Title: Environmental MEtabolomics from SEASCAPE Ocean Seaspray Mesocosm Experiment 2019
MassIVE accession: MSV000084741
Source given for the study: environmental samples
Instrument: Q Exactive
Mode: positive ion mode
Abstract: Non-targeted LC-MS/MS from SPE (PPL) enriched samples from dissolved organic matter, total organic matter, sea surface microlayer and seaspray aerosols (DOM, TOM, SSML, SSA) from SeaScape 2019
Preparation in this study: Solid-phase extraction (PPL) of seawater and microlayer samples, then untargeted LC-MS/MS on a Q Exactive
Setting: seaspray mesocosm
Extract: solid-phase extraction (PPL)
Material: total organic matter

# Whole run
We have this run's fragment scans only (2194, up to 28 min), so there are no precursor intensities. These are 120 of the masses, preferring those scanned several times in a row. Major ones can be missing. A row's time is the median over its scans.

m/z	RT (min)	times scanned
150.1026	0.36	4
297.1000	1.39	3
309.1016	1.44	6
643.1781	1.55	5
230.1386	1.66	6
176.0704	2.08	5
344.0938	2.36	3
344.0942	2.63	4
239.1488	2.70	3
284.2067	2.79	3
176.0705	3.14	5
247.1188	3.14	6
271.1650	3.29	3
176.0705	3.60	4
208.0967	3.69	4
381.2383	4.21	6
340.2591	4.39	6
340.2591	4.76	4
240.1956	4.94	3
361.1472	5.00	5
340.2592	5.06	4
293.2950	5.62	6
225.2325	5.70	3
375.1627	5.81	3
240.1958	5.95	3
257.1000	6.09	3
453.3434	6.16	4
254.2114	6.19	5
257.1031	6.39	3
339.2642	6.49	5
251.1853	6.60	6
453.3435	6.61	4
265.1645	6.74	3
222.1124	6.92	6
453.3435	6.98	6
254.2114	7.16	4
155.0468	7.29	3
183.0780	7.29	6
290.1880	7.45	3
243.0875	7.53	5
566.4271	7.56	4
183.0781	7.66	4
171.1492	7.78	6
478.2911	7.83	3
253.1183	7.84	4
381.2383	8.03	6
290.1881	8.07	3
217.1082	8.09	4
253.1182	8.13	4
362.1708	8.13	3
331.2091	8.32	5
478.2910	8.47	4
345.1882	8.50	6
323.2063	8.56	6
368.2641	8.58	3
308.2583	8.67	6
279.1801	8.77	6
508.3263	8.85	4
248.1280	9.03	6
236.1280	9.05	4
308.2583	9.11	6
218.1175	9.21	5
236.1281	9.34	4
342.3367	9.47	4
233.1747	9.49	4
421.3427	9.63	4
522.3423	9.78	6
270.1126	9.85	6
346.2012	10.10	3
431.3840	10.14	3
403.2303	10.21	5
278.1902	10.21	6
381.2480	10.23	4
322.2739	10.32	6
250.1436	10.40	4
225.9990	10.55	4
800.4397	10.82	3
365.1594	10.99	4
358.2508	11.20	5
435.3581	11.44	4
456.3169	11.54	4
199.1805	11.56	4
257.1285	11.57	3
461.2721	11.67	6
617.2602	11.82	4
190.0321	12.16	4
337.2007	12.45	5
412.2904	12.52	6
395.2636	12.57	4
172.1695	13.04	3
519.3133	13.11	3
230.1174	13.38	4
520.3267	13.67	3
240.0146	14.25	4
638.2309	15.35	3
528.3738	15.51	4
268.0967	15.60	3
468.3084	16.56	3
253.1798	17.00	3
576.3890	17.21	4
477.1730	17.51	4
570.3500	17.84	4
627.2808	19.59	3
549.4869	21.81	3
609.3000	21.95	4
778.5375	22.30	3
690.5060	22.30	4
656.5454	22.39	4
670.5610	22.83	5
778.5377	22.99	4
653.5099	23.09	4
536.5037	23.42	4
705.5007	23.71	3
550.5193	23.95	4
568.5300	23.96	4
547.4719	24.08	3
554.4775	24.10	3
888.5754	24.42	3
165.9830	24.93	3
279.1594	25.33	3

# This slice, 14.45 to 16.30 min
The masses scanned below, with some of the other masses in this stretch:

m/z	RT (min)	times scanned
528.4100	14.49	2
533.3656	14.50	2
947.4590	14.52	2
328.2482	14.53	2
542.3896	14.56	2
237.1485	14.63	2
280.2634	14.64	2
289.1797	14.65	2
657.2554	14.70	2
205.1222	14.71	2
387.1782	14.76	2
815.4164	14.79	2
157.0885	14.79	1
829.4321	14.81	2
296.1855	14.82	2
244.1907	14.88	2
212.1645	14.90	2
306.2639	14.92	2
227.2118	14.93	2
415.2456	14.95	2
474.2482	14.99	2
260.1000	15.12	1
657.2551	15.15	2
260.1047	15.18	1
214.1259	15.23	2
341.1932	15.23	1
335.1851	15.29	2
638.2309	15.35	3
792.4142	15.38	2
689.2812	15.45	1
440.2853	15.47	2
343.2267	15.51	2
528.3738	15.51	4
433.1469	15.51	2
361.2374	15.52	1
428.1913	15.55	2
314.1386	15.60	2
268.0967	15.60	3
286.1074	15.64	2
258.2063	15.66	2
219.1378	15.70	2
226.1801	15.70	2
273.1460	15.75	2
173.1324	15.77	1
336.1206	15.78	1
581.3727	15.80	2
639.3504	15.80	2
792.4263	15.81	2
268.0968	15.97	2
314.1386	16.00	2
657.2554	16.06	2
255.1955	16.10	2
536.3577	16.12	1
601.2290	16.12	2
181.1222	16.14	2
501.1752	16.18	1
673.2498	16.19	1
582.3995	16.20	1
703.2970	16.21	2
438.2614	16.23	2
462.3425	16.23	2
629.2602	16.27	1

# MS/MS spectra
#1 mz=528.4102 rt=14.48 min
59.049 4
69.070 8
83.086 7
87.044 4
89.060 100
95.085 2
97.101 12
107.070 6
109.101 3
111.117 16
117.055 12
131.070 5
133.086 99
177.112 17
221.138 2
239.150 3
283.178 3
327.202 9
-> Ion C26H58NO9+, likely [M+NH4]+ of C26H54O9; structure open. Estimated probability 0.98.
Ranked candidates for C26H54O9 [M+NH4]+: CCCCCCCCCCC(O)COCCOCCOCCOCCOCCOCCOCCO: 15% | OCCCCCCCCCCCCOCCOCCOCCOCCOCCOCCOCCO (in silico): 5% | CCCCCCCCCCCC(O)OCCOCCOCCOCCOCCOCCOCCO (in silico): 3% | other: 77%
Peak formulas, by exact mass: m/z 327.202 C14H31O8+ | m/z 177.112 C8H17O4+ | m/z 133.086 C6H13O3+ | m/z 131.070 C6H11O3+ | m/z 117.055 C5H9O3+ | m/z 111.117 C8H15+ | m/z 107.070 C4H11O3+ | m/z 97.101 C7H13+ | m/z 89.060 C4H9O2+ | m/z 83.086 C6H11+ | m/z 69.070 C5H9+ | m/z 59.049 C3H7O+

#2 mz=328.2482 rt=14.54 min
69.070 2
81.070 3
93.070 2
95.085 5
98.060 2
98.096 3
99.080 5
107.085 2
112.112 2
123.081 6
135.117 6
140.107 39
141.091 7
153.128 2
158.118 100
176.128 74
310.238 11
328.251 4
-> [M+H]+ of C18H33NO4; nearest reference CC(C)CC1NC(=O)CCCCCCCC(C)OC(=O)CC1O, or a close isomer.
Peak formulas, by exact mass: m/z 328.251 C18H34NO4+ (precursor) | m/z 310.238 C18H32NO3+ loss of H2O | m/z 176.128 C8H18NO3+ | m/z 158.118 C8H16NO2+ | m/z 140.107 C8H14NO+ | m/z 135.117 C10H15+ | m/z 123.081 C8H11O+ | m/z 112.112 C7H14N+ | m/z 107.085 C8H11+

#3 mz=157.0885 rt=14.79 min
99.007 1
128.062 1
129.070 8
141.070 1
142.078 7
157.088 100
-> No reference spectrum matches. No confident formula. Small ions: 141.070 C11H9+, 129.070 C10H9+.

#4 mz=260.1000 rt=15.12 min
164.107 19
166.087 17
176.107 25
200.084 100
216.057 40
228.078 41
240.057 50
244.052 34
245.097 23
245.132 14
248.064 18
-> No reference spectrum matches. No confident formula. Small ions: 166.087 C9H12NO2+, 164.107 C10H14NO+.

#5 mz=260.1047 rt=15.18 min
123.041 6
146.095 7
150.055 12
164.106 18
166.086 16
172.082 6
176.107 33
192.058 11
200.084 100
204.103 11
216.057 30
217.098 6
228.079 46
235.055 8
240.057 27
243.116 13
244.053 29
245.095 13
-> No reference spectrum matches. No confident formula. Neutral losses: CH4O to 228.079, C2H4O2 to 200.084. Small ions: 166.086 C9H12NO2+.

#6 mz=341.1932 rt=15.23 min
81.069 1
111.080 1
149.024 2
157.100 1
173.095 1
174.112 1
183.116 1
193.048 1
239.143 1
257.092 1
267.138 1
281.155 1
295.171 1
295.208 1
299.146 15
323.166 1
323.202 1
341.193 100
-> Ion formula probably C16H30NaO6+. Estimated probability 0.53.
Peak formulas, by exact mass: m/z 341.193 C16H30NaO6+ (precursor) | m/z 299.146 C13H24NaO6+ loss of C3H6 | m/z 157.100 C12H13+ | m/z 111.080 C7H11O+ | m/z 81.069 C6H9+

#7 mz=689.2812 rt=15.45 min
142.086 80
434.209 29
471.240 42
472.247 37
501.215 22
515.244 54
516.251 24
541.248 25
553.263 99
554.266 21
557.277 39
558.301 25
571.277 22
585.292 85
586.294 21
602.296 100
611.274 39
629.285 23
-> Ion formula probably C36H41N4O10+. This scan alone may not settle the call.

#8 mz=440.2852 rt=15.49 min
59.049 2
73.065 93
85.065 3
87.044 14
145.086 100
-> Ion C20H42NO9+, likely [M+NH4]+ of C20H38O9; structure open. Estimated probability 0.79.
Peak formulas, by exact mass: m/z 145.086 C7H13O3+ | m/z 87.044 C4H7O2+ | m/z 73.065 C4H9O+

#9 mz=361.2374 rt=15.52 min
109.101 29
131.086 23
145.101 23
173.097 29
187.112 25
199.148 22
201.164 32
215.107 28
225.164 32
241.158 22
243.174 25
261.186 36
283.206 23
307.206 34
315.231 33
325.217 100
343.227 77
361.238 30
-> The ion is C22H33O4+. Estimated probability 1.00.
Peak formulas, by exact mass: m/z 361.238 C22H33O4+ (precursor) | m/z 343.227 C22H31O3+ loss of H2O | m/z 325.217 C22H29O2+ loss of 2 H2O | m/z 315.231 C21H31O2+ loss of CH2O2 | m/z 307.206 C22H27O+ loss of 3 H2O | m/z 283.206 C20H27O+ loss of C2H6O3 | m/z 261.186 C17H25O2+ | m/z 243.174 C17H23O+ | m/z 241.158 C17H21O+ | m/z 225.164 C17H21+ | m/z 215.107 C14H15O2+ | m/z 201.164 C15H21+ | m/z 199.148 C15H19+ | m/z 187.112 C13H15O+ | m/z 173.097 C12H13O+ | m/z 145.101 C11H13+ | m/z 131.086 C10H11+ | m/z 109.101 C8H13+

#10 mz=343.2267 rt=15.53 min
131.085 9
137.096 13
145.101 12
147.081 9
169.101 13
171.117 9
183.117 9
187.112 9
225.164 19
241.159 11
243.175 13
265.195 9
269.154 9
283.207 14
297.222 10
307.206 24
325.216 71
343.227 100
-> The ion is C22H31O3+. Estimated probability 1.00.
Peak formulas, by exact mass: m/z 343.227 C22H31O3+ (precursor) | m/z 325.216 C22H29O2+ loss of H2O | m/z 307.206 C22H27O+ loss of 2 H2O | m/z 269.154 C18H21O2+ loss of C4H10O | m/z 265.195 C20H25+ loss of C2H6O3 | m/z 243.175 C17H23O+ | m/z 241.159 C17H21O+ | m/z 225.164 C17H21+ | m/z 187.112 C13H15O+ | m/z 183.117 C14H15+ | m/z 171.117 C13H15+ | m/z 169.101 C13H13+ | m/z 147.081 C10H11O+ | m/z 145.101 C11H13+ | m/z 137.096 C9H13O+ | m/z 131.085 C10H11+

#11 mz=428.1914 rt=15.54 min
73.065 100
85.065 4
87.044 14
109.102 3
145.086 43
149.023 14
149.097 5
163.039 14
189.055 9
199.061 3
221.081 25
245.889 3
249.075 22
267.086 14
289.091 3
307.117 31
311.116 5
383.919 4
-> Ion C20H30NO9+, likely [M+NH4]+ of C20H26O9; structure open. Estimated probability 0.97.
Peak formulas, by exact mass: m/z 307.117 C16H19O6+ | m/z 267.086 C13H15O6+ | m/z 249.075 C13H13O5+ | m/z 221.081 C12H13O4+ | m/z 189.055 C11H9O3+ | m/z 163.039 C9H7O3+ | m/z 149.097 C10H13O+ | m/z 149.023 C8H5O3+ | m/z 145.086 C7H13O3+ | m/z 87.044 C4H7O2+ | m/z 85.065 C5H9O+ | m/z 73.065 C4H9O+

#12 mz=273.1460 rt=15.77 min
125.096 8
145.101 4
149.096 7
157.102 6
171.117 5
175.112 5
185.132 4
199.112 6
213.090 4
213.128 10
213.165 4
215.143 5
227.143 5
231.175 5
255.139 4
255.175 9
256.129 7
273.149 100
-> Ion formula probably C17H21O3+. Estimated probability 0.79.
Peak formulas, by exact mass: m/z 273.149 C17H21O3+ (precursor) | m/z 227.143 C16H19O+ loss of CH2O2 | m/z 215.143 C15H19O+ loss of C2H2O2 | m/z 213.128 C15H17O+ loss of C2H4O2 | m/z 213.090 C14H13O2+ loss of C3H8O | m/z 199.112 C14H15O+ loss of C3H6O2 | m/z 185.132 C14H17+ loss of C3H4O3 | m/z 175.112 C12H15O+ loss of C5H6O2 | m/z 171.117 C13H15+ | m/z 157.102 C12H13+ | m/z 149.096 C10H13O+ | m/z 145.101 C11H13+ | m/z 125.096 C8H13O+

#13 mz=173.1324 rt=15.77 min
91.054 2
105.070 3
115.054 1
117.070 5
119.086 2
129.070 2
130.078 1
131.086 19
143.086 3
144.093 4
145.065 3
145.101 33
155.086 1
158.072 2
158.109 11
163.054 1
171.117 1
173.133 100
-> The ion is C13H17+. Estimated probability 1.00.
Peak formulas, by exact mass: m/z 173.133 C13H17+ (precursor) | m/z 158.109 C12H14+• | m/z 145.101 C11H13+ loss of C2H4 | m/z 144.093 C11H12+• | m/z 143.086 C11H11+ loss of C2H6 | m/z 131.086 C10H11+ loss of C3H6 | m/z 129.070 C10H9+ loss of C3H8 | m/z 119.086 C9H11+ loss of C4H6 | m/z 117.070 C9H9+ loss of C4H8 | m/z 105.070 C8H9+ loss of C5H8 | m/z 91.054 C7H7+ loss of C6H10

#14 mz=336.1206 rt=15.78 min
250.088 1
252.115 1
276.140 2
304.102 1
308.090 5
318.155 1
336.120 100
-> [M+Na]+ of C18H19NO4; best candidate, uncertain: Coumarin 314, CCOC(=O)c1cc2cc3c4c(c2oc1=O)CCCN4CCC3. Estimated probability 0.69.
Ranked candidates for C18H19NO4 [M+Na]+: Coumarin 314, CCOC(=O)c1cc2cc3c4c(c2oc1=O)CCCN4CCC3: 69% | CCOC(=O)c1c(-c2ccccc2)c(C(C)=O)c(=O)n(C)c1C: 4% | diethyl 2-[(naphthalen-1-ylamino)methylidene]propanedioate, CCOC(=O)C(=CNc1cccc2ccccc12)C(=O)OCC: 4% | CCOC(=O)C1C2CCC(CC2=O)C12C(=O)Nc1ccccc12: 4% | ethyl 2-(2-ethoxycarbonylanilino)benzoate, CCOC(=O)c1ccccc1Nc1ccccc1C(=O)OCC: 3% | other: 16%
Peak formulas, by exact mass: m/z 336.120 C18H19NNaO4+ (precursor) | m/z 308.090 C16H15NNaO4+ loss of C2H4 | m/z 252.115 C17H16O2+•

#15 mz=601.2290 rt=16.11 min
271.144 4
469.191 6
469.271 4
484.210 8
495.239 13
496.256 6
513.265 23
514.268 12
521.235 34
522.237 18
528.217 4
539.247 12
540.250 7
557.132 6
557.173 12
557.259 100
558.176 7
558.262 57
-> Ion formula probably C32H33N4O8+. This scan alone may not settle the call. Much of the strong signal is not assigned to this ion.

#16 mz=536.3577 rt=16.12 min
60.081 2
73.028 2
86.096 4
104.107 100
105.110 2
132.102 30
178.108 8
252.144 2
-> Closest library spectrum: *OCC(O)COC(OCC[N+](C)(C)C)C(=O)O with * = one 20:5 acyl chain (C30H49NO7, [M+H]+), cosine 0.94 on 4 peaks; too weak to name it. Formula candidates: C30H50NO7+, score 0.89. Assuming C30H50NO7+: peaks explained: 178.108 C7H16NO4+, 132.102 C6H14NO2+, 104.107 C5H14NO+.

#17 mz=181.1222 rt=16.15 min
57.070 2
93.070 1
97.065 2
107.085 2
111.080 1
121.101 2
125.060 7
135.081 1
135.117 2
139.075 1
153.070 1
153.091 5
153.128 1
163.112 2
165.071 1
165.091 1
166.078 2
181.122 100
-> The ion is C11H17O2+. Estimated probability 1.00.
Peak formulas, by exact mass: m/z 181.122 C11H17O2+ (precursor) | m/z 165.091 C10H13O2+ loss of CH4 | m/z 163.112 C11H15O+ loss of H2O | m/z 153.128 C10H17O+ loss of CO | m/z 153.091 C9H13O2+ loss of C2H4 | m/z 139.075 C8H11O2+ loss of C3H6 | m/z 135.117 C10H15+ loss of CH2O2 | m/z 135.081 C9H11O+ loss of C2H6O | m/z 125.060 C7H9O2+ loss of C4H8 | m/z 121.101 C9H13+ loss of C2H4O2 | m/z 111.080 C7H11O+ loss of C4H6O | m/z 107.085 C8H11+ loss of C3H6O2 | m/z 97.065 C6H9O+ loss of C5H8O | m/z 93.070 C7H9+ loss of C4H8O2 | m/z 57.070 C4H9+

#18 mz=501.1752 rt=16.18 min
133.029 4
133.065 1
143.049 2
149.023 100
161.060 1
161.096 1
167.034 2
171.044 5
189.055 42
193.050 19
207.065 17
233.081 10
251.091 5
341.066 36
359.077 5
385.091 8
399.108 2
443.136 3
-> The ion is C26H29O10+. Estimated probability 0.95.
Peak formulas, by exact mass: m/z 385.091 C20H17O8+ | m/z 359.077 C18H15O8+ | m/z 341.066 C18H13O7+ | m/z 251.091 C13H15O5+ | m/z 233.081 C13H13O4+ | m/z 207.065 C11H11O4+ | m/z 193.050 C10H9O4+ | m/z 189.055 C11H9O3+ | m/z 171.044 C11H7O2+ | m/z 149.023 C8H5O3+ | m/z 133.029 C8H5O2+

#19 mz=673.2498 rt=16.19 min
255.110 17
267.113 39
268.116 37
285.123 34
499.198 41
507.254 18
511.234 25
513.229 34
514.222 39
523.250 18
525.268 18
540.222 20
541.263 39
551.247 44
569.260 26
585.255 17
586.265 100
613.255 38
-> Ion C35H37N4O10+, likely [M+H]+ of C35H36N4O10; structure open. This scan alone may not settle the call. Estimated probability 0.76.
Peak formulas, by exact mass: m/z 540.222 C29H34NO9+ | m/z 514.222 C31H32NO6+ | m/z 513.229 C33H29N4O2+ | m/z 499.198 C28H27N4O5+ | m/z 285.123 C16H17N2O3+ | m/z 268.116 C11H16N4O4+• | m/z 267.113 C16H15N2O2+ | m/z 255.110 C12H17NO5+•

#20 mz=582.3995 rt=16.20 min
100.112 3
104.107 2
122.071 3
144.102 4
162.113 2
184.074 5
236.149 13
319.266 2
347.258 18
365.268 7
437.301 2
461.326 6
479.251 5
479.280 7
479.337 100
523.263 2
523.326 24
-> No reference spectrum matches. Formula candidates: C32H56NO8+, score 0.82. Assuming C32H56NO8+: peaks explained: 523.326 C29H47O8+, 479.337 C28H47O6+, 461.326 C28H45O5+, 365.268 C22H37O4+, 347.258 C22H35O3+, 236.149 C10H22NO5+. Neutral losses: C3H9N to 523.326.

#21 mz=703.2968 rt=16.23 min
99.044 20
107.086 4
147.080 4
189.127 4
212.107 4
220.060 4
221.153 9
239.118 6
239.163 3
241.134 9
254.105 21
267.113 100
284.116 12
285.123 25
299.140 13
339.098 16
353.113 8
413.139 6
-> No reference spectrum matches. Formula candidates: C37H43N4O10+, score 0.12. Small ions: 99.044 C5H7O2+.

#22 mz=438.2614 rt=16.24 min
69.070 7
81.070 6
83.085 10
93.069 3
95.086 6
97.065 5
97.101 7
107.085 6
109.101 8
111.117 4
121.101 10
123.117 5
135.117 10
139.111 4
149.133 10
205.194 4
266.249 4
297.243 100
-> lysophosphatidylethanolamine; LPE 15:1; C20H40NO7P; [M+H]+. The chain is known only by its carbons and double bonds.
Peak formulas, by exact mass: m/z 297.243 C18H33O3+ | m/z 149.133 C11H17+ | m/z 135.117 C10H15+ | m/z 123.117 C9H15+ | m/z 121.101 C9H13+ | m/z 109.101 C8H13+ | m/z 107.085 C8H11+ | m/z 97.101 C7H13+ | m/z 97.065 C6H9O+ | m/z 95.086 C7H11+ | m/z 83.085 C6H11+ | m/z 81.070 C6H9+ | m/z 69.070 C5H9+

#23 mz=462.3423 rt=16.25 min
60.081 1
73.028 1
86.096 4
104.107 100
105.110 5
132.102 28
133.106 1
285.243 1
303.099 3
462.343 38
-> [M+H]+ of C24H47NO7; a weak lead is LDGCC 14:0, CCCCCCCCCCCCCC(=O)OCC(O)COC(OCC[N+](C)(C)C)C(=O)[O-] or something close to it. Estimated probability 0.63.
Peak formulas, by exact mass: m/z 462.343 C24H48NO7+ (precursor) | m/z 132.102 C6H14NO2+ | m/z 104.107 C5H14NO+

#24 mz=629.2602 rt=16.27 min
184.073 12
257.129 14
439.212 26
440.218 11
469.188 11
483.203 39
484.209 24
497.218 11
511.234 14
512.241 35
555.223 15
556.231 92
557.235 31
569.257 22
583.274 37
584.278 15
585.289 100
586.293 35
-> Ion C34H37N4O8+, likely [M+H]+ of C34H36N4O8; structure open. This scan alone may not settle the call. Estimated probability 0.91.
Peak formulas, by exact mass: m/z 555.223 C31H31N4O6+ loss of C3H6O2 | m/z 511.234 C30H31N4O4+ | m/z 497.218 C29H29N4O4+ | m/z 483.203 C28H27N4O4+ | m/z 257.129 C15H17N2O2+

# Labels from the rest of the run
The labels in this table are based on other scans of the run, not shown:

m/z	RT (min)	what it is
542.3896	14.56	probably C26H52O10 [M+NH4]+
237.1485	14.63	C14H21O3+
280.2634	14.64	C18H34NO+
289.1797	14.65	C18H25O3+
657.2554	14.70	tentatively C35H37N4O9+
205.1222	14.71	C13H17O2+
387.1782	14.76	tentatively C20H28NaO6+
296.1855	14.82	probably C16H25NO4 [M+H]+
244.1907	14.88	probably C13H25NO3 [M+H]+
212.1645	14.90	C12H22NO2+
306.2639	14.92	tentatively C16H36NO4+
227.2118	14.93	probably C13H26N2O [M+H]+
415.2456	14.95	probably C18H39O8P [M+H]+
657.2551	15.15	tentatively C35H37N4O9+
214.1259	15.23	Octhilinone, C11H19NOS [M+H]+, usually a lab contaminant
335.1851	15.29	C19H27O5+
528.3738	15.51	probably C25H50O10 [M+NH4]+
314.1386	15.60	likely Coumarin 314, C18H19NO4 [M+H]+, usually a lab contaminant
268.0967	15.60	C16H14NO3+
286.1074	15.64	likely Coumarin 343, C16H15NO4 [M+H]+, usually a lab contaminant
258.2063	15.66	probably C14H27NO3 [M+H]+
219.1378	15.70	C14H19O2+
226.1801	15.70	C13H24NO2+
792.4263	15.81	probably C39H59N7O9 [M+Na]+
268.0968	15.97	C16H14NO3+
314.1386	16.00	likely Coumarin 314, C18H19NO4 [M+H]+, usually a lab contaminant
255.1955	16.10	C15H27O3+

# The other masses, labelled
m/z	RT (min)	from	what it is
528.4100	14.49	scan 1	probably C26H54O9 [M+NH4]+
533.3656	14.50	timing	probably [M+Na]+ of the molecule that gives 528.4100 (C26H54O9)
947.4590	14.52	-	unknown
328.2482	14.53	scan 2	tentatively CC(C)CC1NC(=O)CCCCCCCC(C)OC(=O)CC1O or an isomer, C18H33NO4 [M+H]+
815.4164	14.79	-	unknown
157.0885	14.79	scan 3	unknown
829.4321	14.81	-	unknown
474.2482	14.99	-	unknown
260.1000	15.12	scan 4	unknown
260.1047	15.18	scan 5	unknown
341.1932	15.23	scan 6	tentatively C16H30NaO6+
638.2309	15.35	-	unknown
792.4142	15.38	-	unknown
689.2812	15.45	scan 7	tentatively C36H41N4O10+
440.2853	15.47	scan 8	probably C20H38O9 [M+NH4]+
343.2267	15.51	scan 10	C22H31O3+
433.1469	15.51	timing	probably [M+Na]+ of the molecule that gives 428.1913 (C20H26O9)
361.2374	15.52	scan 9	C22H33O4+
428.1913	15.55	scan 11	probably C20H26O9 [M+NH4]+
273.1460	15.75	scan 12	tentatively C17H21O3+
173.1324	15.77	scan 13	C13H17+
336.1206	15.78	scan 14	tentatively Coumarin 314, C18H19NO4 [M+Na]+, usually a lab contaminant
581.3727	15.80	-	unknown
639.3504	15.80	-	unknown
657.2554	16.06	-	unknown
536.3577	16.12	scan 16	unknown
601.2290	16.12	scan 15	tentatively C32H33N4O8+ (the spectrum may be mixed)
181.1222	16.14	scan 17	C11H17O2+
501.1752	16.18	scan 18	C26H29O10+
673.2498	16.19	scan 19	probably C35H36N4O10 [M+H]+
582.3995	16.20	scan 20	unknown
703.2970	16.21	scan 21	unknown
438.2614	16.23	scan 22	LPE 15:1, C20H40NO7P [M+H]+
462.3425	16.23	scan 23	tentatively LDGCC 14:0 or an isomer, C24H47NO7 [M+H]+
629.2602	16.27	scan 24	probably C34H36N4O8 [M+H]+

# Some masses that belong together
- At 14.49 min, 2 masses probably come from one molecule, C26H54O9: 528.4100 [M+NH4]+ and 533.3656 [M+Na]+.
- At 15.55 min, 2 masses probably come from one molecule, C20H26O9: 428.1913 [M+NH4]+ and 433.1469 [M+Na]+.